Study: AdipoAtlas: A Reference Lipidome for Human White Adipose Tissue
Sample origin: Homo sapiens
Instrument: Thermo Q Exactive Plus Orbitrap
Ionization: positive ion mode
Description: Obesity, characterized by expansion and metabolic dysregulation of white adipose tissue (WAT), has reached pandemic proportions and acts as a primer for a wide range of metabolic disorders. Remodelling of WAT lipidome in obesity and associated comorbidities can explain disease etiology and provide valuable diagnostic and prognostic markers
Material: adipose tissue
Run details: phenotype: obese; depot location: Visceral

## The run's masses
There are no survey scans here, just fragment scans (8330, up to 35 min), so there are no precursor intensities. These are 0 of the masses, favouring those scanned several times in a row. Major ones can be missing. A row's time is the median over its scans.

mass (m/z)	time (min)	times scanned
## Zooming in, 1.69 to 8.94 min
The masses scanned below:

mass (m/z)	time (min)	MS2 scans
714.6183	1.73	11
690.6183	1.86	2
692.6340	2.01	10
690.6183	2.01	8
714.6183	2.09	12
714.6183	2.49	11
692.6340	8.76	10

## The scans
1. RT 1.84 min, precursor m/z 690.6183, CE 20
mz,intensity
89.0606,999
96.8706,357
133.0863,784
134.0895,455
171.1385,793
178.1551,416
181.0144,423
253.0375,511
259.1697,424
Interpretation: Ion formula probably C47H80NO2+. This scan alone may not settle the call.

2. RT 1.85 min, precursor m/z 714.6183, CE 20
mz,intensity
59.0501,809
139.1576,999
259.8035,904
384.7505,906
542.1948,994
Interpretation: Ion formula probably C47H81NNaO2+. This ion alone may not settle the call. Some main peaks are unassigned, so the spectrum may be mixed.

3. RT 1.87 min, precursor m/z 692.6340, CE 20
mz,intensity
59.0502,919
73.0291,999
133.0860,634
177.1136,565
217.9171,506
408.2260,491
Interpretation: Ion formula probably C47H82NO2+. This scan alone may not settle the call.
Fragment ions:
59.0502 C3H7O+
73.0291 C3H5O2+

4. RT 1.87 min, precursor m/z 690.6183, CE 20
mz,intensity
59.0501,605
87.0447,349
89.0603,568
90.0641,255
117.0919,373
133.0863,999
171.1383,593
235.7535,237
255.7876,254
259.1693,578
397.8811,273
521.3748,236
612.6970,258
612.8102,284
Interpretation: Ion formula probably C47H80NO2+.
Fragment ions:
59.0501 C3H7O+
87.0447 C4H7O2+
117.0919 C6H13O2+
171.1383 C10H19O2+
259.1693 C17H23O2+

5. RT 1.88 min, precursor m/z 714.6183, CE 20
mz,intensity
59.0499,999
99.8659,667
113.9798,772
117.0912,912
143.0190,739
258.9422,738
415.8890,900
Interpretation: Ion formula probably C47H81NNaO2+. This ion alone may not settle the call. Some main peaks are unassigned, so the spectrum may be mixed.

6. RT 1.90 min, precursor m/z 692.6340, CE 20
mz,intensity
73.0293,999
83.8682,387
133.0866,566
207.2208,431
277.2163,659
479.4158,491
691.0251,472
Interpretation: Ion formula probably C47H82NO2+. This scan alone may not settle the call.
Fragment ions:
73.0293 C3H5O2+
277.2163 C18H29O2+

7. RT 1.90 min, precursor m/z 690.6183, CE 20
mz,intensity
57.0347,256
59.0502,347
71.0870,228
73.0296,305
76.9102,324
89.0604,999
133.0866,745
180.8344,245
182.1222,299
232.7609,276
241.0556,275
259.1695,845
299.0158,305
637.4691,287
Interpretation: Ion formula probably C47H80NO2+. This scan alone may not settle the call.
Fragment ions:
57.0347 C3H5O+
59.0502 C3H7O+
71.0870 C5H11+
73.0296 C3H5O2+
259.1695 C17H23O2+
Ranked candidates for C47H76O2 [M+NH4]+:
23% CCC=CCC=CCC=CCC=CCCCCCC(=O)OC1CCC2(C)C(=CCC3C2CCC2(C)C(C(C)CCC(C)C(C)C)CCC32)C1
8% SE 29:1/18:4, CCC=CCC=CCC=CCC=CCCCCC(=O)OC1CCC2(C)C(=CCC3C2CCC2(C)C(C(C)CCC(CC)C(C)C)CCC32)C1
69% something else

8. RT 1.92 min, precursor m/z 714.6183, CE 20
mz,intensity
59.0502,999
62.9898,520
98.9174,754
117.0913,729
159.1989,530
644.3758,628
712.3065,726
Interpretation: Ion formula probably C47H81NNaO2+. This ion alone may not settle the call. Some main peaks are unassigned, so the spectrum may be mixed.

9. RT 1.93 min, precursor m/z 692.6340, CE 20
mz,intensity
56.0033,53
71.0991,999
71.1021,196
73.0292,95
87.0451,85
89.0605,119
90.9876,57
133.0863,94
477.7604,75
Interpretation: Ion formula probably C47H82NO2+. This scan alone may not settle the call. Some main peaks are unassigned, so the spectrum may be mixed.

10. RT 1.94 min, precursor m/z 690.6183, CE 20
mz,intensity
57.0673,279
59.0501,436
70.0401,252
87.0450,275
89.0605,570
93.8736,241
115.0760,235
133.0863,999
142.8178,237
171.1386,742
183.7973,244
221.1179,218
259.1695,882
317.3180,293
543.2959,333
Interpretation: Ion formula probably C47H80NO2+.
Fragment ions:
59.0501 C3H7O+
87.0450 C4H7O2+
115.0760 C6H11O2+
171.1386 C10H19O2+
259.1695 C17H23O2+
317.3180 C23H41+

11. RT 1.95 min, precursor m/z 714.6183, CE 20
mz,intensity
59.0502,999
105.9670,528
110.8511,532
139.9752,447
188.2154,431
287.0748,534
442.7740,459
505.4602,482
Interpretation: Ion formula probably C47H81NNaO2+. This ion alone may not settle the call. Some main peaks are unassigned, so the spectrum may be mixed.

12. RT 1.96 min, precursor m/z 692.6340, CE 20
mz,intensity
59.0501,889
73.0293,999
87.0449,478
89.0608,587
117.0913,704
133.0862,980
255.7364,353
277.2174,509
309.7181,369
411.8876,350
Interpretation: Ion formula probably C47H82NO2+.
Fragment ions:
59.0501 C3H7O+
73.0293 C3H5O2+
87.0449 C4H7O2+
117.0913 C6H13O2+
277.2174 C18H29O2+
Ranked candidates for C47H78O2 [M+NH4]+:
6% CCCCCC=CCC=CCC=CCCCCC(=O)OC1CCC2(C)C(=CCC3C2CCC2(C)C(C(C)CCC(CC)C(C)C)CCC32)C1
5% CCCCCC=CCC=CCC=CCC=CCCCC(=O)OC1CCC2(C)C(CCC3C2CCC2(C)C(C(C)CCCC(C)C)CCC32)C1
89% something else

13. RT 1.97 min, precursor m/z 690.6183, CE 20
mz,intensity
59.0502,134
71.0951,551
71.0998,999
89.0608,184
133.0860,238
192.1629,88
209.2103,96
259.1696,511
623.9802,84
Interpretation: Ion formula probably C47H80NO2+. This scan alone may not settle the call. Some main peaks are unassigned, so the spectrum may be mixed.

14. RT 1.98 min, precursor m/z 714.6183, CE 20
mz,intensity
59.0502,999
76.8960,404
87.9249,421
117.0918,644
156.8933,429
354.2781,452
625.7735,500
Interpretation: Ion formula probably C47H81NNaO2+. This ion alone may not settle the call.
Fragment ions:
59.0502 C3H7O+
117.0918 C6H13O2+

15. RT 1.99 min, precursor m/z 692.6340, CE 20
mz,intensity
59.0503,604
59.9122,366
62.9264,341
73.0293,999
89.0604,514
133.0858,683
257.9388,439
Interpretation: Ion formula probably C47H82NO2+.
Fragment ions:
59.0503 C3H7O+
73.0293 C3H5O2+
Ranked candidates for C47H78O2 [M+NH4]+:
9% CCCCCC=CCC=CCC=CCC=CCCCC(=O)OC1CCC2(C)C(CCC3C2CCC2(C)C(C(C)CCCC(C)C)CCC32)C1
7% CCC=CCC=CCC=CCCCCCCCCC(=O)OC1CCC2(C)C(=CCC3C2CCC2(C)C(C(C)CCC(C)C(C)C)CCC32)C1
5% CCCCCC=CCC=CCC=CCCCCC(=O)OC1CCC2(C)C(=CCC3C2CCC2(C)C(C(C)CCC(CC)C(C)C)CCC32)C1
79% something else

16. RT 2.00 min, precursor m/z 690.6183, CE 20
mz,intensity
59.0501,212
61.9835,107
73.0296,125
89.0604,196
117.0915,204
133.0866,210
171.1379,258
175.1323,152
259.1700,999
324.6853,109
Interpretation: Likely formula C47H76O2 ([M+NH4]+, ion C47H80NO2+).
Fragment ions:
59.0501 C3H7O+
73.0296 C3H5O2+
117.0915 C6H13O2+
171.1379 C10H19O2+
259.1700 C17H23O2+
Ranked candidates for C47H76O2 [M+NH4]+:
36% CCC=CCC=CCC=CCC=CCCCCCC(=O)OC1CCC2(C)C(=CCC3C2CCC2(C)C(C(C)CCC(C)C(C)C)CCC32)C1
13% SE 29:1/18:4, CCC=CCC=CCC=CCC=CCCCCC(=O)OC1CCC2(C)C(=CCC3C2CCC2(C)C(C(C)CCC(CC)C(C)C)CCC32)C1
51% something else

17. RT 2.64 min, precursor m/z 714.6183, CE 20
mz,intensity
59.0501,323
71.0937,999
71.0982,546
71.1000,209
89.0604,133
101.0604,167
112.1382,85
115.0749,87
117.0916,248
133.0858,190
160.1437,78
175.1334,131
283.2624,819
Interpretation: Ion formula probably C47H81NNaO2+. This ion alone may not settle the call.
Fragment ions:
59.0501 C3H7O+
101.0604 C5H9O2+
115.0749 C6H11O2+
117.0916 C6H13O2+
283.2624 C18H35O2+

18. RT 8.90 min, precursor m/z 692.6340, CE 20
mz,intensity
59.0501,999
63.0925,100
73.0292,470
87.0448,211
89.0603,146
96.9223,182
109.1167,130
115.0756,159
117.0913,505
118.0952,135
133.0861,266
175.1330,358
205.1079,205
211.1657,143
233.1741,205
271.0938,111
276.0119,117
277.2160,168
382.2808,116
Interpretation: Ion formula probably C47H82NO2+.
Fragment ions:
59.0501 C3H7O+
73.0292 C3H5O2+
87.0448 C4H7O2+
115.0756 C6H11O2+
117.0913 C6H13O2+
277.2160 C18H29O2+

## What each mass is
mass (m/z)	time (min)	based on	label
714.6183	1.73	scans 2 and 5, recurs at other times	tentatively C47H81NNaO2+ (the spectrum may be mixed) (perhaps background, or a peak's tail)
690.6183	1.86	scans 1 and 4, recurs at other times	tentatively C47H80NO2+ (perhaps background, or a peak's tail)
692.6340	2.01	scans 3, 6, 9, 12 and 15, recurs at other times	tentatively C47H82NO2+ (perhaps background, or a peak's tail)
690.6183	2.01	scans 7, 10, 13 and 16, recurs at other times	probably C47H76O2 [M+NH4]+ (perhaps background, or a peak's tail)
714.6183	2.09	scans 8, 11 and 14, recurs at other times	tentatively C47H81NNaO2+ (the spectrum may be mixed) (perhaps background, or a peak's tail)
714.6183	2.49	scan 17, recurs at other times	tentatively C47H81NNaO2+ (perhaps background, or a peak's tail)
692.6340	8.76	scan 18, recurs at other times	tentatively C47H82NO2+ (perhaps background, or a peak's tail)